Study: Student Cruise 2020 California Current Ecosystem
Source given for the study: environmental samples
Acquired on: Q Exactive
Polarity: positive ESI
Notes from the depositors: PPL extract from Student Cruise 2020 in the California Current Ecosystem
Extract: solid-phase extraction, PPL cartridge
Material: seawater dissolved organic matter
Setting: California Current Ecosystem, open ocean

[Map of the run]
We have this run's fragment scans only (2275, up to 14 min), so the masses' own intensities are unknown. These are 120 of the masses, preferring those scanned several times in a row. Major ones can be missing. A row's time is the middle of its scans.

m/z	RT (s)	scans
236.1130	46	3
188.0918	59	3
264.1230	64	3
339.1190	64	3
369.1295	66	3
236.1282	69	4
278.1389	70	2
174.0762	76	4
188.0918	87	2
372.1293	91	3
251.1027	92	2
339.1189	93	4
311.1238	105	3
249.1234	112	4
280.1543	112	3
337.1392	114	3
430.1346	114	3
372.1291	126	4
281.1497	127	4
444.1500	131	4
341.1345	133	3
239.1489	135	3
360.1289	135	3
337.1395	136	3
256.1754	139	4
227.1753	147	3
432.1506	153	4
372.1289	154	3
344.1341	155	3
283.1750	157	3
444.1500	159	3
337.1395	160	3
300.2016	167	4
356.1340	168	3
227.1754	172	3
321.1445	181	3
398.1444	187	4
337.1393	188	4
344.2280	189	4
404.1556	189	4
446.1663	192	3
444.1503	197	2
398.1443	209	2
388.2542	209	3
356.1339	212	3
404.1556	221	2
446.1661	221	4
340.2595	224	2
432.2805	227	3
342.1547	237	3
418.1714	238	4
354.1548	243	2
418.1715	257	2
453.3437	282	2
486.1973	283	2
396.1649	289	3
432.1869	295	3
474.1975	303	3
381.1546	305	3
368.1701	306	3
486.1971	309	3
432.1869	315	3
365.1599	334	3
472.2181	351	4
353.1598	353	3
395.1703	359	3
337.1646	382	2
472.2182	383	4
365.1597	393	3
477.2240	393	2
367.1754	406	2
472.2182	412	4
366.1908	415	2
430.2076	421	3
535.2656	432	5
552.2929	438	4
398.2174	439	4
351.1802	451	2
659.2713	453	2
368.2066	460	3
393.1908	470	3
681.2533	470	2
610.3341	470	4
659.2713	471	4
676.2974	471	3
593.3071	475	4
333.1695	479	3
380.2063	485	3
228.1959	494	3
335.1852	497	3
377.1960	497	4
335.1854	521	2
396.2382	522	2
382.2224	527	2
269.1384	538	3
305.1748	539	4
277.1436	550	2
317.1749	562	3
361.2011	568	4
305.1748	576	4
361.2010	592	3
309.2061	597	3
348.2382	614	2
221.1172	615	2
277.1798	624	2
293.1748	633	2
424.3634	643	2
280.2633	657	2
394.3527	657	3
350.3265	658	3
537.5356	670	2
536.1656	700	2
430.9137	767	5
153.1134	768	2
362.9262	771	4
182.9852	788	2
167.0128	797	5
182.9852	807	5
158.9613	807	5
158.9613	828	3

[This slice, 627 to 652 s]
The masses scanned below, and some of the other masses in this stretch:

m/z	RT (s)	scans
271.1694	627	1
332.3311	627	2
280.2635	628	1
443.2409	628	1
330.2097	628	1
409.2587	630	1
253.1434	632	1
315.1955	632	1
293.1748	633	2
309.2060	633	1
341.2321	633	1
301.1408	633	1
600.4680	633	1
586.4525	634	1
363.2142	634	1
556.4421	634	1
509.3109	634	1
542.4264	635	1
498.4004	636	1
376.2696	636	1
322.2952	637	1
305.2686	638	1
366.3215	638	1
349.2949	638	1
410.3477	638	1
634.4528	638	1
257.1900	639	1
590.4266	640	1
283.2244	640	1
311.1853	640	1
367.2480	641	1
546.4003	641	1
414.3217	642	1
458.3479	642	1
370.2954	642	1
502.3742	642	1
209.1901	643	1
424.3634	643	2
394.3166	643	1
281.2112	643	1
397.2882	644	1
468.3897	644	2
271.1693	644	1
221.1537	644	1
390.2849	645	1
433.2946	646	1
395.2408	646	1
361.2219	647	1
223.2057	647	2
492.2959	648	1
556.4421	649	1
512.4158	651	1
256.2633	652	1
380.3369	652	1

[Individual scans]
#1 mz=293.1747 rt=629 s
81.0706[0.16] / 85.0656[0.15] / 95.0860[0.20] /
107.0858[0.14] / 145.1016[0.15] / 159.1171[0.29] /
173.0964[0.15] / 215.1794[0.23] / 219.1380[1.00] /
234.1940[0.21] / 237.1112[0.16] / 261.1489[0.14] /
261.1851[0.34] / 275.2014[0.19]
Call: Ion formula C17H25O4+; adduct and structure open. Confidence 1.00.
Peak assignments: 81.0706 = C6H9+ | 85.0656 = C5H9O+ | 95.0860 = C7H11+ loss of C10H14O4 | 107.0858 = C8H11+ loss of C9H14O4 | 145.1016 = C11H13+ loss of C6H12O4 | 159.1171 = C12H15+ loss of C5H10O4 | 173.0964 = C12H13O+ loss of C5H12O3 | 215.1794 = C16H23+ loss of CH2O4 | 219.1380 = C14H19O2+ loss of C3H6O2 | 261.1489 = C16H21O3+ loss of CH4O

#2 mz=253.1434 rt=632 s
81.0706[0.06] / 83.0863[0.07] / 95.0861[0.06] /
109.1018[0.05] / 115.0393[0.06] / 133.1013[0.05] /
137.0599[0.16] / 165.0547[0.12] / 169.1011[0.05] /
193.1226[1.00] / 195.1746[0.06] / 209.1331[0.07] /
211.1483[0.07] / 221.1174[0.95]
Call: Ion C14H21O4+, likely [M+H]+ of C14H20O4; structure open. Confidence 0.95.
Peak assignments: 81.0706 = C6H9+ loss of C8H12O4 | 83.0863 = C6H11+ loss of C8H10O4 | 95.0861 = C7H11+ loss of C7H10O4 | 109.1018 = C8H13+ loss of C6H8O4 | 115.0393 = C5H7O3+ loss of C9H14O | 133.1013 = C10H13+ loss of C4H8O4 | 137.0599 = C8H9O2+ loss of C6H12O2 | 165.0547 = C9H9O3+ loss of C5H12O | 169.1011 = C13H13+ | 193.1226 = C12H17O2+ loss of C2H4O2 | 221.1174 = C13H17O3+ loss of CH4O
Candidates for C14H20O4 [M+H]+, with the chance of each: COC(=O)CCC(=O)C1=C(C)C(=O)CCC1(C)C (in silico) 0.09 | COC(=O)C1(C)CC2C(=O)CC1(C)C(=O)C2(C)C 0.07 | other 0.84

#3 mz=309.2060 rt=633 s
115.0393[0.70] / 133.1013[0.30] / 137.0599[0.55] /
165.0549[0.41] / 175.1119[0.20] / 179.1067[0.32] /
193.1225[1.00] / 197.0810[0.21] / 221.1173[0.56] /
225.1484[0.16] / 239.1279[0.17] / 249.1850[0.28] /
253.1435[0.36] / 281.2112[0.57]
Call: Ion formula C18H29O4+; adduct and structure open. Confidence 1.00.
Peak assignments: 115.0393 = C5H7O3+ loss of C13H22O | 133.1013 = C10H13+ loss of C8H16O4 | 137.0599 = C8H9O2+ loss of C10H20O2 | 165.0549 = C9H9O3+ loss of C9H20O | 175.1119 = C12H15O+ loss of C6H14O3 | 179.1067 = C11H15O2+ loss of C7H14O2 | 193.1225 = C12H17O2+ loss of C6H12O2 | 197.0810 = C10H13O4+ loss of C8H16 | 221.1173 = C13H17O3+ loss of C5H12O | 225.1484 = C13H21O3+ loss of C5H8O | 239.1279 = C13H19O4+ loss of C5H10 | 249.1850 = C16H25O2+ loss of C2H4O2 | 253.1435 = C14H21O4+ loss of C4H8 | 281.2112 = C17H29O3+ loss of CO

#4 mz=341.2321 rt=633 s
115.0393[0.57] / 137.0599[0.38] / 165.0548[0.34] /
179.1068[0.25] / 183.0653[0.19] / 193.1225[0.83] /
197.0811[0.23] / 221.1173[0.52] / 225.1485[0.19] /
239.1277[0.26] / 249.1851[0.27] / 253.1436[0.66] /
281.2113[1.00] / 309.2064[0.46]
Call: Ion C19H33O5+, likely [M+H]+ of C19H32O5; structure open. Confidence 0.90.
Peak assignments: 115.0393 = C5H7O3+ | 137.0599 = C8H9O2+ | 165.0548 = C9H9O3+ | 179.1068 = C11H15O2+ loss of C8H18O3 | 183.0653 = C9H11O4+ loss of C10H22O | 193.1225 = C12H17O2+ loss of C7H16O3 | 197.0811 = C10H13O4+ loss of C9H20O | 225.1485 = C13H21O3+ loss of C6H12O2 | 239.1277 = C13H19O4+ loss of C6H14O | 249.1851 = C16H25O2+ loss of C3H8O3 | 253.1436 = C14H21O4+ loss of C5H12O | 281.2113 = C17H29O3+ loss of C2H4O2 | 309.2064 = C18H29O4+ loss of CH4O

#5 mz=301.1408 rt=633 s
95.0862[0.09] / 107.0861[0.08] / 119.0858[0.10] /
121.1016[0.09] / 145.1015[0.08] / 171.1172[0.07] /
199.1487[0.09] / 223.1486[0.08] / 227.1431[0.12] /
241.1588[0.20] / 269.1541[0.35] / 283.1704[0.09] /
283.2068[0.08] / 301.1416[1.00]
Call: Ion C16H22NaO4+, likely [M+Na]+ of C16H22O4; structure open. Confidence 0.89.
Peak assignments: 95.0862 = C7H11+ | 107.0861 = C8H11+ loss of C8H11NaO4 | 119.0858 = C9H11+ loss of C7H11NaO4 | 121.1016 = C9H13+ loss of C7H9NaO4 | 145.1015 = C11H13+ loss of C5H9NaO4 | 171.1172 = C13H15+ loss of C3H7NaO4 | 199.1487 = C15H19+ loss of CH3NaO4 | 227.1431 = C16H19O+ | 301.1416 = C16H22NaO4+ precursor

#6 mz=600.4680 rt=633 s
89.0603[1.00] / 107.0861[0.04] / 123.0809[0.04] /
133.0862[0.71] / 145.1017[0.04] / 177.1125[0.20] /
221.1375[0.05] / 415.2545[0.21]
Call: [M+NH4]+ of C30H62O10; probably Polidocanol, CCCCCCCCCCCCOCCOCCOCCOCCOCCOCCOCCOCCOCCO or a near isomer. Confidence 0.83. Class: Organooxygen compounds.
Peak assignments: 89.0603 = C4H9O2+ | 107.0861 = C8H11+ | 123.0809 = C8H11O+ | 133.0862 = C6H13O3+ | 145.1017 = C11H13+ | 177.1125 = C8H17O4+ | 415.2545 = C18H39O10+ loss of C12H27N

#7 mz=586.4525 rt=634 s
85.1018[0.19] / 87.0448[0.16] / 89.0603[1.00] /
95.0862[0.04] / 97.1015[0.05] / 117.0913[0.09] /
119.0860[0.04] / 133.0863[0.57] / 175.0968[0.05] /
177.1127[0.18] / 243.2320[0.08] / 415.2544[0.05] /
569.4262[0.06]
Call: Tentatively CCCCCCCCCCCOCCOCCOCCOCCOCCOCCOCCOCCOCCO or a related isomer (C29H60O10, [M+NH4]+). Confidence 0.69. Class: Organooxygen compounds.
Peak assignments: 85.1018 = C6H13+ | 87.0448 = C4H7O2+ | 89.0603 = C4H9O2+ | 95.0862 = C7H11+ | 97.1015 = C7H13+ | 117.0913 = C6H13O2+ | 119.0860 = C9H11+ | 133.0863 = C6H13O3+ | 175.0968 = C8H15O4+ | 177.1127 = C8H17O4+ | 243.2320 = C15H31O2+ | 415.2544 = C18H39O10+ loss of C11H25N | 569.4262 = C29H61O10+ loss of NH3

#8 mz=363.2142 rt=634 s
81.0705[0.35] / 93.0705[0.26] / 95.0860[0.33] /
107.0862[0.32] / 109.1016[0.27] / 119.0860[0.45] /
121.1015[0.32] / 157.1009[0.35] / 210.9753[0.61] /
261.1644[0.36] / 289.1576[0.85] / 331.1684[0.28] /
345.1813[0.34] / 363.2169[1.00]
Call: Appears at about the same time as scan 4, and the two masses fit one molecule, C19H32O5, as [M+H]+ there and [M+Na]+ here. The ion is then C19H32NaO5+.
Peak assignments: 81.0705 = C6H9+ | 93.0705 = C7H9+ | 95.0860 = C7H11+ | 107.0862 = C8H11+ | 109.1016 = C8H13+ | 119.0860 = C9H11+ | 121.1015 = C9H13+ | 157.1009 = C12H13+ | 363.2169 = C19H32NaO5+ precursor

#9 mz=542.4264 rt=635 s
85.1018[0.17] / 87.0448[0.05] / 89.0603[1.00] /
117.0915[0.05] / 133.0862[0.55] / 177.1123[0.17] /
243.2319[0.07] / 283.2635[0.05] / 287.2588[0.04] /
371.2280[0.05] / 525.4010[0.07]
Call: Tentatively CCCCCCCCCCCOCCOCCOCCOCCOCCOCCOCCOCCO or a related isomer (C27H56O9, [M+NH4]+). Confidence 0.52. Class: Organooxygen compounds.
Peak assignments: 85.1018 = C6H13+ | 87.0448 = C4H7O2+ | 89.0603 = C4H9O2+ | 117.0915 = C6H13O2+ | 133.0862 = C6H13O3+ | 177.1123 = C8H17O4+ | 243.2319 = C15H31O2+ | 283.2635 = C18H35O2+ | 287.2588 = C17H35O3+ | 371.2280 = C16H35O9+ loss of C11H25N | 525.4010 = C27H57O9+ loss of NH3

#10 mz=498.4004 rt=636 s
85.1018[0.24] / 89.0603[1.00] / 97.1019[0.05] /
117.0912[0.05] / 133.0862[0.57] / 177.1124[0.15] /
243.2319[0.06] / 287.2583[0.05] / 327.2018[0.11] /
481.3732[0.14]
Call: Tentatively CCCCCCCCCCCOCCOCCOCCOCCOCCOCCOCCO or a related isomer (C25H52O8, [M+NH4]+). Confidence 0.55. Class: Organooxygen compounds.
Peak assignments: 85.1018 = C6H13+ | 89.0603 = C4H9O2+ | 97.1019 = C7H13+ | 117.0912 = C6H13O2+ | 133.0862 = C6H13O3+ | 177.1124 = C8H17O4+ | 243.2319 = C15H31O2+ | 327.2018 = C14H31O8+ loss of C11H25N

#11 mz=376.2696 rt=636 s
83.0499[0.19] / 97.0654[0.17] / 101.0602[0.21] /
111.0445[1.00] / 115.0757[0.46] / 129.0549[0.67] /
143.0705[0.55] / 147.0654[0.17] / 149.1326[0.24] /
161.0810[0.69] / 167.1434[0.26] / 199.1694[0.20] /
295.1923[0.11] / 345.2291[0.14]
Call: Ion C19H38NO6+, likely [M+NH4]+ of C19H34O6; structure open. Confidence 0.99. Class: Fatty Acyls.
Peak assignments: 83.0499 = C5H7O+ | 97.0654 = C6H9O+ | 101.0602 = C5H9O2+ | 111.0445 = C6H7O2+ | 115.0757 = C6H11O2+ | 129.0549 = C6H9O3+ | 143.0705 = C7H11O3+ | 147.0654 = C6H11O4+ | 149.1326 = C11H17+ | 161.0810 = C7H13O4+ | 167.1434 = C11H19O+ | 199.1694 = C12H23O2+ loss of C7H15NO4 | 295.1923 = C17H27O4+ | 345.2291 = C18H33O6+ loss of CH5N

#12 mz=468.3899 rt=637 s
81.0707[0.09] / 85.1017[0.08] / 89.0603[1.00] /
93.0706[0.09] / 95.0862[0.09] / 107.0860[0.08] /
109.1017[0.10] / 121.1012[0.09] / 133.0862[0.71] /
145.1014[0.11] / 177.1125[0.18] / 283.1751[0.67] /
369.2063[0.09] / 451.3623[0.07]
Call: Ion C24H54NO7+, likely [M+NH4]+ of C24H50O7; structure open. Confidence 0.78. Class: Organooxygen compounds.
Peak assignments: 81.0707 = C6H9+ | 85.1017 = C6H13+ | 93.0706 = C7H9+ | 95.0862 = C7H11+ | 107.0860 = C8H11+ | 109.1017 = C8H13+ | 121.1012 = C9H13+ | 145.1014 = C11H13+ | 283.1751 = C12H27O7+ loss of C12H27N
Candidates for C24H50O7 [M+NH4]+, with the chance of each: Hexaethylene glycol monododecyl ether, CCCCCCCCCCCCOCCOCCOCCOCCOCCOCCO 0.33 | CCCCCCCCCCC(C)OCCOCCOCCOCCOCCOCCO (in silico) 0.05 | other 0.62

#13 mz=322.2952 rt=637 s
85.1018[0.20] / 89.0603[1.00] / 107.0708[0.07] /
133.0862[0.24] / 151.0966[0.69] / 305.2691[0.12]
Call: Tentatively 2-[2-(2-undecoxyethoxy)ethoxy]ethanol, CCCCCCCCCCCOCCOCCOCCO or a related isomer (C17H36O4, [M+NH4]+). Confidence 0.69. Class: Organooxygen compounds.
Peak assignments: 85.1018 = C6H13+ | 107.0708 = C4H11O3+ | 151.0966 = C6H15O4+ loss of C11H25N | 305.2691 = C17H37O4+ loss of NH3

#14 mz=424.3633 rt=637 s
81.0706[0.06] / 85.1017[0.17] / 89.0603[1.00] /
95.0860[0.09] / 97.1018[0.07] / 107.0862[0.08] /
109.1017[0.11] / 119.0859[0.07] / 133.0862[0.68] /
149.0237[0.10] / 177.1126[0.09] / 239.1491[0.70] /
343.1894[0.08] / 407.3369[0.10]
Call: Tentatively Laureth-5, CCCCCCCCCCCCOCCOCCOCCOCCOCCO or a related isomer (C22H46O6, [M+NH4]+). Confidence 0.62. Class: Organooxygen compounds.
Peak assignments: 81.0706 = C6H9+ | 85.1017 = C6H13+ | 95.0860 = C7H11+ | 97.1018 = C7H13+ | 107.0862 = C8H11+ | 109.1017 = C8H13+ | 119.0859 = C9H11+ | 239.1491 = C10H23O6+ loss of C12H27N | 407.3369 = C22H47O6+ loss of NH3

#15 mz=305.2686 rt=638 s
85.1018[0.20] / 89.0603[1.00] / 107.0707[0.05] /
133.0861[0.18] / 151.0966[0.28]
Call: Appears at about the same time as scan 13, and together they fit one molecule, C17H36O4, as [M+NH4]+ there and [M+H]+ here. [M+H]+ of C17H36O4; probably 2-[2-(2-undecoxyethoxy)ethoxy]ethanol, CCCCCCCCCCCOCCOCCOCCO or a near isomer. Confidence 0.71. Class: Organooxygen compounds.
Peak assignments: 85.1018 = C6H13+ | 107.0707 = C4H11O3+ loss of C13H26O | 151.0966 = C6H15O4+ loss of C11H22

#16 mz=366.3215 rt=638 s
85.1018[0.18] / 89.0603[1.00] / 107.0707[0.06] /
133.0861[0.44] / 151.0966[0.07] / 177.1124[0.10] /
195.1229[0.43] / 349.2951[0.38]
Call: Ion C19H44NO5+, likely [M+NH4]+ of C19H40O5; structure open. Confidence 0.98. Class: Organooxygen compounds.
Peak assignments: 85.1018 = C6H13+ | 107.0707 = C4H11O3+ | 151.0966 = C6H15O4+ | 195.1229 = C8H19O5+ loss of C11H25N | 349.2951 = C19H41O5+ loss of NH3
Candidates for C19H40O5 [M+NH4]+, with the chance of each: 2-[2-[2-(2-undecoxyethoxy)ethoxy]ethoxy]ethanol, CCCCCCCCCCCOCCOCCOCCOCCO 0.49 | other 0.51

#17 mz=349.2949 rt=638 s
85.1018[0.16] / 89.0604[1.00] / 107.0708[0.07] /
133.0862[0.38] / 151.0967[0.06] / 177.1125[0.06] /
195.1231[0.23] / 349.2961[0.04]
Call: Elutes with scan 16, and together they fit one molecule, C19H40O5, as [M+NH4]+ there and [M+H]+ here. Tentatively 2-[2-[2-(2-undecoxyethoxy)ethoxy]ethoxy]ethanol, CCCCCCCCCCCOCCOCCOCCOCCO or a related isomer (C19H40O5, [M+H]+). Confidence 0.54. Class: Organooxygen compounds.
Peak assignments: 85.1018 = C6H13+ | 107.0708 = C4H11O3+ | 151.0967 = C6H15O4+ loss of C13H26O | 195.1231 = C8H19O5+ loss of C11H22 | 349.2961 = C19H41O5+ precursor

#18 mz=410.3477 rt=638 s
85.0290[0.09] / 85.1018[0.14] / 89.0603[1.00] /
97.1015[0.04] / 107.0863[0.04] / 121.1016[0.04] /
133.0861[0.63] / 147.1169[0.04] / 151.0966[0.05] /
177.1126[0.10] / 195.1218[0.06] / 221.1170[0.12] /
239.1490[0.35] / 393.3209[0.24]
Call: Tentatively 2-[2-[2-[2-(2-undecoxyethoxy)ethoxy]ethoxy]ethoxy]ethanol, CCCCCCCCCCCOCCOCCOCCOCCOCCO or a related isomer (C21H44O6, [M+NH4]+). Confidence 0.64. Class: Organooxygen compounds.
Peak assignments: 85.0290 = C4H5O2+ | 85.1018 = C6H13+ | 97.1015 = C7H13+ | 107.0863 = C8H11+ | 121.1016 = C9H13+ | 147.1169 = C11H15+ | 151.0966 = C6H15O4+ | 239.1490 = C10H23O6+ loss of C11H25N

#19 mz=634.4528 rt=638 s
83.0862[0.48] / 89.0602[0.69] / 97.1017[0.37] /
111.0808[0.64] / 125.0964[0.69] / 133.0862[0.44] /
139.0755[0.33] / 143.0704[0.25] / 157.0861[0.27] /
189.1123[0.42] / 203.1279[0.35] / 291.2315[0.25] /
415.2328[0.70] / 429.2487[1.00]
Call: Ion C33H64NO10+, likely [M+NH4]+ of C33H60O10; structure open. Confidence 0.91.
Peak assignments: 83.0862 = C6H11+ | 89.0602 = C4H9O2+ | 97.1017 = C7H13+ | 111.0808 = C7H11O+ | 125.0964 = C8H13O+ | 133.0862 = C6H13O3+ | 139.0755 = C8H11O2+ | 143.0704 = C7H11O3+ | 157.0861 = C8H13O3+ | 189.1123 = C9H17O4+ | 203.1279 = C10H19O4+

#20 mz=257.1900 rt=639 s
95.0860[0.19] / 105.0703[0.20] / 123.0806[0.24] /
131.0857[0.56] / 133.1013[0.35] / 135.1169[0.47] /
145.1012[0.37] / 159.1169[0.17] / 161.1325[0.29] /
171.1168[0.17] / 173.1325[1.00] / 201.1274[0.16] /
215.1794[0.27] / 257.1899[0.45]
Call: Ion formula C18H25O+; adduct and structure open. Confidence 1.00.
Peak assignments: 95.0860 = C7H11+ loss of C11H14O | 105.0703 = C8H9+ loss of C10H16O | 123.0806 = C8H11O+ loss of C10H14 | 131.0857 = C10H11+ loss of C8H14O | 133.1013 = C10H13+ loss of C8H12O | 135.1169 = C10H15+ loss of C8H10O | 145.1012 = C11H13+ loss of C7H12O | 159.1169 = C12H15+ loss of C6H10O | 161.1325 = C12H17+ loss of C6H8O | 171.1168 = C13H15+ loss of C5H10O | 173.1325 = C13H17+ loss of C5H8O | 201.1274 = C14H17O+ loss of C4H8 | 215.1794 = C16H23+ loss of C2H2O | 257.1899 = C18H25O+ precursor

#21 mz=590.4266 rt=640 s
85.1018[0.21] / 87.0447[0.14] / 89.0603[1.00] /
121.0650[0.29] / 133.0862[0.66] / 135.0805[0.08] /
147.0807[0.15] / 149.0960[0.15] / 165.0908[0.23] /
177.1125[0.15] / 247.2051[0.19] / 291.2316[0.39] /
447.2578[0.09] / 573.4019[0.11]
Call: Tentatively CCCCCCCCCc1ccc(OCCOCCOCCOCCOCCOCCOCCOCCO)cc1 or a related isomer (C31H56O9, [M+NH4]+). Confidence 0.52. Class: Phenol ethers.
Peak assignments: 85.1018 = C6H13+ | 87.0447 = C4H7O2+ | 121.0650 = C8H9O+ | 135.0805 = C9H11O+ | 147.0807 = C10H11O+ | 149.0960 = C10H13O+ | 165.0908 = C10H13O2+ | 573.4019 = C31H57O9+ loss of NH3
Candidates for C31H56O9 [M+NH4]+, with the chance of each: CCCCCCCCCc1ccc(OCCOCCOCCOCCOCCOCCOCCOCCO)cc1 0.30 | CCCCCCC(C)(C)c1ccc(OCCOCCOCCOCCOCCOCCOCCOCCO)cc1 0.20 | other 0.50

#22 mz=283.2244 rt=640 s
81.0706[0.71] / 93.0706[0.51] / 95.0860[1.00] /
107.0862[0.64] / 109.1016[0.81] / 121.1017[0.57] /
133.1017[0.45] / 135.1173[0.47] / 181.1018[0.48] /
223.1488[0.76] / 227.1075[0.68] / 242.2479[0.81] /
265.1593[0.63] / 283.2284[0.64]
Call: Tentative composition C17H31O3+.

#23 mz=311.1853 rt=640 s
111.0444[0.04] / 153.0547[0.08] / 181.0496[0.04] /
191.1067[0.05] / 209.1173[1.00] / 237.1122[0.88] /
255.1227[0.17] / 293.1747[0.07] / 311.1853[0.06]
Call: Tentative composition C17H27O5+. Confidence 0.83.
Peak assignments: 111.0444 = C6H7O2+ | 153.0547 = C8H9O3+ loss of C9H18O2 | 181.0496 = C9H9O4+ loss of C8H18O | 191.1067 = C12H15O2+ loss of C5H12O3 | 209.1173 = C12H17O3+ loss of C5H10O2 | 237.1122 = C13H17O4+ loss of C4H10O | 255.1227 = C13H19O5+ loss of C4H8 | 293.1747 = C17H25O4+ loss of H2O | 311.1853 = C17H27O5+ precursor

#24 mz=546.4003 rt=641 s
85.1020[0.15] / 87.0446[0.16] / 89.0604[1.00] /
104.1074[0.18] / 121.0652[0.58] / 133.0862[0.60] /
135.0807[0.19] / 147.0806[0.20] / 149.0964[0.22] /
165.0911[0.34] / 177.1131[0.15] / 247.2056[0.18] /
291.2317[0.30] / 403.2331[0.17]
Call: Ion formula C29H56NO8+; adduct and structure open. Confidence 1.00.
Peak assignments: 85.1020 = C6H13+ | 87.0446 = C4H7O2+ | 121.0652 = C8H9O+ | 135.0807 = C9H11O+ | 147.0806 = C10H11O+ | 149.0964 = C10H13O+ | 165.0911 = C10H13O2+ | 247.2056 = C17H27O+ | 403.2331 = C20H35O8+ loss of C9H21N

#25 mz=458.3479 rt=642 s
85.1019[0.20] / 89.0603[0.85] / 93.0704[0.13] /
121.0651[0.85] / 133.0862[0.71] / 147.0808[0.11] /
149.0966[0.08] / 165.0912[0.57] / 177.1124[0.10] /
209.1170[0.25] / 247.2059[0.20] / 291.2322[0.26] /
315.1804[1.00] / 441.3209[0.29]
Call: Ion C25H48NO6+, likely [M+NH4]+ of C25H44O6; structure open. Confidence 0.99. Class: Benzene and substituted derivatives.
Peak assignments: 85.1019 = C6H13+ | 93.0704 = C7H9+ | 121.0651 = C8H9O+ | 147.0808 = C10H11O+ | 149.0966 = C10H13O+ | 165.0912 = C10H13O2+ | 209.1170 = C12H17O3+ | 247.2059 = C17H27O+ | 315.1804 = C16H27O6+ loss of C9H21N
Candidates for C25H44O6 [M+NH4]+, with the chance of each: CCCCCCC(C)(C)c1ccc(OCCOCCOCCOCCOCCO)cc1 0.28 | CCCCCCCCCc1ccc(OCCOCCOCCOCCOCCO)cc1 0.14 | other 0.58

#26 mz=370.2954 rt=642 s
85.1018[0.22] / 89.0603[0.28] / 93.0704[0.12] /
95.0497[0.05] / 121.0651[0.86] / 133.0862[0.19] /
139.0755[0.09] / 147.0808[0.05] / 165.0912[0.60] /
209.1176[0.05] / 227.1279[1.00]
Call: Ion C21H40NO4+, likely [M+NH4]+ of C21H36O4; structure open. Confidence 0.99. Class: Phenol ethers.
Peak assignments: 85.1018 = C6H13+ | 93.0704 = C7H9+ | 95.0497 = C6H7O+ | 121.0651 = C8H9O+ | 139.0755 = C8H11O2+ | 147.0808 = C10H11O+ | 165.0912 = C10H13O2+ | 227.1279 = C12H19O4+ loss of C9H21N
Candidates for C21H36O4 [M+NH4]+, with the chance of each: CCCCCCC(C)(C)c1ccc(OCCOCCOCCO)cc1 0.29 | other 0.71

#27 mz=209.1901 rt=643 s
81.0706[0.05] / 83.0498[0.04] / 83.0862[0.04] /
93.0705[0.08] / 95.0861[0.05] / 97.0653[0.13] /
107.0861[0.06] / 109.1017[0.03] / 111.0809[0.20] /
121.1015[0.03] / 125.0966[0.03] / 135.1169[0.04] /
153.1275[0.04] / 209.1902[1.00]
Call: Ion formula C14H25O+; adduct and structure open. Confidence 1.00.
Peak assignments: 81.0706 = C6H9+ loss of C8H16O | 83.0498 = C5H7O+ loss of C9H18 | 83.0862 = C6H11+ loss of C8H14O | 93.0705 = C7H9+ loss of C7H16O | 95.0861 = C7H11+ loss of C7H14O | 97.0653 = C6H9O+ loss of C8H16 | 107.0861 = C8H11+ loss of C6H14O | 109.1017 = C8H13+ loss of C6H12O | 111.0809 = C7H11O+ loss of C7H14 | 121.1015 = C9H13+ loss of C5H12O | 125.0966 = C8H13O+ loss of C6H12 | 135.1169 = C10H15+ loss of C4H10O | 153.1275 = C10H17O+ loss of C4H8 | 209.1902 = C14H25O+ precursor

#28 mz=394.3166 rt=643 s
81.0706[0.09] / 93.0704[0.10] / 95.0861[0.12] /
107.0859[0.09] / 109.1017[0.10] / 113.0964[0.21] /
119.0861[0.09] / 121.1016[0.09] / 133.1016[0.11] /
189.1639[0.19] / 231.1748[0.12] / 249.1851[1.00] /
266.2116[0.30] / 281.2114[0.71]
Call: By mass alone: 133.1016 C10H13+, 121.1016 C9H13+, 119.0861 C9H11+, 113.0964 C7H13O+, 109.1017 C8H13+, 107.0859 C8H11+, 95.0861 C7H11+, 93.0704 C7H9+, 81.0706 C6H9+. Candidate ion formulas, none certain: C20H44NO6+ 0.25. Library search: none.

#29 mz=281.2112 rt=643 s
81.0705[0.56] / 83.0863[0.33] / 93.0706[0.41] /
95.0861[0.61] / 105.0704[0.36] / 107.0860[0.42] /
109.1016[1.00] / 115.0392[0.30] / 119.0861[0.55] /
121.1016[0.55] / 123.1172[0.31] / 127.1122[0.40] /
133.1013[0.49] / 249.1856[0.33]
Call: Ion formula C17H29O3+; adduct and structure open. Confidence 0.96.
Peak assignments: 81.0705 = C6H9+ | 83.0863 = C6H11+ loss of C11H18O3 | 93.0706 = C7H9+ loss of C10H20O3 | 95.0861 = C7H11+ loss of C10H18O3 | 105.0704 = C8H9+ loss of C9H20O3 | 107.0860 = C8H11+ loss of C9H18O3 | 109.1016 = C8H13+ loss of C9H16O3 | 115.0392 = C5H7O3+ loss of C12H22 | 119.0861 = C9H11+ loss of C8H18O3 | 121.1016 = C9H13+ loss of C8H16O3 | 123.1172 = C9H15+ loss of C8H14O3 | 127.1122 = C8H15O+ loss of C9H14O2 | 133.1013 = C10H13+ loss of C7H16O3 | 249.1856 = C16H25O2+ loss of CH4O
Candidates for C17H28O3 [M+H]+, with the chance of each: juvenile hormone II, CCC1(C)OC1CCC(C)=CCCC(C)=CC(=O)OC 0.06 | methyl 5-methoxypentadeca-6,8,11-trienoate, CCCC=CCC=CC=CC(CCCC(=O)OC)OC 0.03 | other 0.91

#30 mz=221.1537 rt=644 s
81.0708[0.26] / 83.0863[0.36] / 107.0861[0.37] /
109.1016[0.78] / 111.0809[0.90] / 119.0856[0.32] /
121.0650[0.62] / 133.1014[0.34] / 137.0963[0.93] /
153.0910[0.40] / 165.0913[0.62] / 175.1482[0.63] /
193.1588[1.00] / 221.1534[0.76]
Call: Ion formula C14H21O2+; adduct and structure open. Confidence 1.00.
Peak assignments: 81.0708 = C6H9+ loss of C8H12O2 | 83.0863 = C6H11+ loss of C8H10O2 | 107.0861 = C8H11+ loss of C6H10O2 | 109.1016 = C8H13+ loss of C6H8O2 | 111.0809 = C7H11O+ loss of C7H10O | 119.0856 = C9H11+ loss of C5H10O2 | 121.0650 = C8H9O+ loss of C6H12O | 133.1014 = C10H13+ loss of C4H8O2 | 137.0963 = C9H13O+ loss of C5H8O | 153.0910 = C9H13O2+ loss of C5H8 | 165.0913 = C10H13O2+ loss of C4H8 | 175.1482 = C13H19+ loss of CH2O2 | 193.1588 = C13H21O+ loss of CO | 221.1534 = C14H21O2+ precursor

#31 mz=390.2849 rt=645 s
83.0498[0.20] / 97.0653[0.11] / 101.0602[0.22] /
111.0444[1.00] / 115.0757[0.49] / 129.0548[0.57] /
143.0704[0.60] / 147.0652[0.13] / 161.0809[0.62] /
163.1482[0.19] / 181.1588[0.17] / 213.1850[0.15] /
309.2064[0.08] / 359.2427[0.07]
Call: Ion C20H40NO6+, likely [M+NH4]+ of C20H36O6; structure open. Confidence 1.00. Class: Fatty Acyls.
Peak assignments: 83.0498 = C5H7O+ | 97.0653 = C6H9O+ | 101.0602 = C5H9O2+ | 111.0444 = C6H7O2+ | 115.0757 = C6H11O2+ | 129.0548 = C6H9O3+ | 143.0704 = C7H11O3+ | 147.0652 = C6H11O4+ | 161.0809 = C7H13O4+ | 163.1482 = C12H19+ | 181.1588 = C12H21O+ | 213.1850 = C13H25O2+ loss of C7H15NO4 | 309.2064 = C18H29O4+

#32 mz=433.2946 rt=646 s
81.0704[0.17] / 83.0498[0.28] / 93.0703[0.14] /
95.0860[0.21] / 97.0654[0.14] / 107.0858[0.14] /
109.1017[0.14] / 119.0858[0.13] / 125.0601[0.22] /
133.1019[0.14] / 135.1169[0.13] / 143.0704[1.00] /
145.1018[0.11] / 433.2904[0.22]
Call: Ion formula C26H41O5+; adduct and structure open. Confidence 1.00.
Peak assignments: 81.0704 = C6H9+ | 83.0498 = C5H7O+ | 93.0703 = C7H9+ | 95.0860 = C7H11+ | 97.0654 = C6H9O+ | 107.0858 = C8H11+ | 109.1017 = C8H13+ | 119.0858 = C9H11+ | 125.0601 = C7H9O2+ | 133.1019 = C10H13+ | 135.1169 = C10H15+ | 143.0704 = C7H11O3+ | 145.1018 = C11H13+

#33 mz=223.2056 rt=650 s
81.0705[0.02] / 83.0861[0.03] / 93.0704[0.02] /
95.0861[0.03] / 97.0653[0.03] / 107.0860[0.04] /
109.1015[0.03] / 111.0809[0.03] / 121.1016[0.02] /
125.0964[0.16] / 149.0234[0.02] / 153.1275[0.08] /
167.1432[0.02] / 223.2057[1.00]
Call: Ion C15H27O+, likely [M+H]+ of C15H26O; structure open. Confidence 0.99.
Peak assignments: 81.0705 = C6H9+ loss of C9H18O | 83.0861 = C6H11+ loss of C9H16O | 93.0704 = C7H9+ loss of C8H18O | 95.0861 = C7H11+ loss of C8H16O | 97.0653 = C6H9O+ loss of C9H18 | 107.0860 = C8H11+ loss of C7H16O | 109.1015 = C8H13+ loss of C7H14O | 111.0809 = C7H11O+ loss of C8H16 | 121.1016 = C9H13+ loss of C6H14O | 125.0964 = C8H13O+ loss of C7H14 | 153.1275 = C10H17O+ loss of C5H10 | 167.1432 = C11H19O+ loss of C4H8 | 223.2057 = C15H27O+ precursor
Candidates for C15H26O [M+H]+, with the chance of each: 3-heptyl-5,5-dimethylcyclohex-2-en-1-one, CCCCCCCC1=CC(=O)CC(C)(C)C1 0.43 | other 0.57

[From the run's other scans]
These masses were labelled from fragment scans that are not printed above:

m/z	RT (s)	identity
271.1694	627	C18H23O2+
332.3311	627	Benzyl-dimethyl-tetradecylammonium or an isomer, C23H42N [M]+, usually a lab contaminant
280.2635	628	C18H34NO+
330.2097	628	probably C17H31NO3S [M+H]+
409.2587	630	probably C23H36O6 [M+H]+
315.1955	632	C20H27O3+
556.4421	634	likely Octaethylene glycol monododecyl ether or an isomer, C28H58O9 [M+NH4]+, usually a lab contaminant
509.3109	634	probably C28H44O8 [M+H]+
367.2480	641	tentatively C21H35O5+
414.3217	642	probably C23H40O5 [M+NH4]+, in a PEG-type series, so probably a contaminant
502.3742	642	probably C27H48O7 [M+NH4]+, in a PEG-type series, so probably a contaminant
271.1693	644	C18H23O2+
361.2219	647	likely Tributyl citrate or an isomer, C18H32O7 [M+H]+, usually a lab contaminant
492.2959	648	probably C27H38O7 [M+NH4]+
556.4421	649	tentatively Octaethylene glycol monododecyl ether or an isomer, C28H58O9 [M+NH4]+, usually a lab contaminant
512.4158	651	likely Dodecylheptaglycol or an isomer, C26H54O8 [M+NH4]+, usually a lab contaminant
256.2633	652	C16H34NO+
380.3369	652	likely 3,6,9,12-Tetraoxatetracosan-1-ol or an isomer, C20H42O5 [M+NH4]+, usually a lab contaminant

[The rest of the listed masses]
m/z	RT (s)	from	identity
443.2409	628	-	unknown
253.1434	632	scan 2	probably C14H20O4 [M+H]+
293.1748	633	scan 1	C17H25O4+
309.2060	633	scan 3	C18H29O4+
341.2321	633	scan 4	probably C19H32O5 [M+H]+
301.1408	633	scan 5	probably C16H22O4 [M+Na]+
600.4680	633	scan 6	likely Polidocanol or an isomer, C30H62O10 [M+NH4]+, usually a lab contaminant
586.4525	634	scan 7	tentatively CCCCCCCCCCCOCCOCCOCCOCCOCCOCCOCCOCCOCCO or an isomer, C29H60O10 [M+NH4]+, usually a lab contaminant
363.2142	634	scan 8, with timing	probably [M+Na]+ of the molecule that gives 341.2321 (C19H32O5)
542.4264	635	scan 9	tentatively CCCCCCCCCCCOCCOCCOCCOCCOCCOCCOCCOCCO or an isomer, C27H56O9 [M+NH4]+, usually a lab contaminant
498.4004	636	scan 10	tentatively CCCCCCCCCCCOCCOCCOCCOCCOCCOCCOCCO or an isomer, C25H52O8 [M+NH4]+, usually a lab contaminant
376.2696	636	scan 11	probably C19H34O6 [M+NH4]+
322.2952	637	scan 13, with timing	probably [M+NH4]+ of the molecule that gives 305.2686 (likely 2-[2-(2-undecoxyethoxy)ethoxy]ethanol or an isomer), usually a lab contaminant
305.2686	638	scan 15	likely 2-[2-(2-undecoxyethoxy)ethoxy]ethanol or an isomer, C17H36O4 [M+H]+, usually a lab contaminant
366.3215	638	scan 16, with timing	probably [M+NH4]+ of the molecule that gives 349.2949 (C19H40O5), usually a lab contaminant
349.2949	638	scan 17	tentatively 2-[2-[2-(2-undecoxyethoxy)ethoxy]ethoxy]ethanol or an isomer, C19H40O5 [M+H]+, usually a lab contaminant
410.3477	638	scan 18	tentatively 2-[2-[2-[2-(2-undecoxyethoxy)ethoxy]ethoxy]ethoxy]ethanol or an isomer, C21H44O6 [M+NH4]+, usually a lab contaminant
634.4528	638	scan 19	probably C33H60O10 [M+NH4]+, in a PEG-type series, so probably a contaminant
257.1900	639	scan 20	C18H25O+
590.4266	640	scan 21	tentatively CCCCCCCCCc1ccc(OCCOCCOCCOCCOCCOCCOCCOCCO)cc1 or an isomer, C31H56O9 [M+NH4]+, usually a lab contaminant
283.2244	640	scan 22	tentatively C17H31O3+
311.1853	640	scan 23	tentatively C17H27O5+
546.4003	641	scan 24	C29H56NO8+, in a PEG-type series, so probably a contaminant
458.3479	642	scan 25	probably C25H44O6 [M+NH4]+, in a PEG-type series, so probably a contaminant
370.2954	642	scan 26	probably C21H36O4 [M+NH4]+, in a PEG-type series, so probably a contaminant
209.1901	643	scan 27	C14H25O+
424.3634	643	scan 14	tentatively Laureth-5 or an isomer, C22H46O6 [M+NH4]+, usually a lab contaminant
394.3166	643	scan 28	unknown
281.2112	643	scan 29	C17H29O3+
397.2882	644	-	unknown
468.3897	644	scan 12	probably C24H50O7 [M+NH4]+, in a PEG-type series, so probably a contaminant
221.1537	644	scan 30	C14H21O2+
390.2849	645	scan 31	probably C20H36O6 [M+NH4]+
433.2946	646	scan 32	C26H41O5+
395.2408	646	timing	probably [M+Na]+ of the molecule that gives 390.2849 (C20H36O6)
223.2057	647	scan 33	probably C15H26O [M+H]+

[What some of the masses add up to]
- At 633 s, 2 masses probably come from one molecule, C19H32O5: 341.2321 [M+H]+ and 363.2142 [M+Na]+.
- At 638 s, 2 masses probably come from one molecule, likely 2-[2-(2-undecoxyethoxy)ethoxy]ethanol or an isomer (C17H36O4), usually a lab contaminant: 305.2686 [M+H]+ and 322.2952 [M+NH4]+.
- At 638 s, 2 masses probably come from one molecule, tentatively 2-[2-[2-(2-undecoxyethoxy)ethoxy]ethoxy]ethanol or an isomer (C19H40O5), usually a lab contaminant: 349.2949 [M+H]+ and 366.3215 [M+NH4]+.
- At 645 s, 2 masses probably come from one molecule, C20H36O6: 390.2849 [M+NH4]+ and 395.2408 [M+Na]+.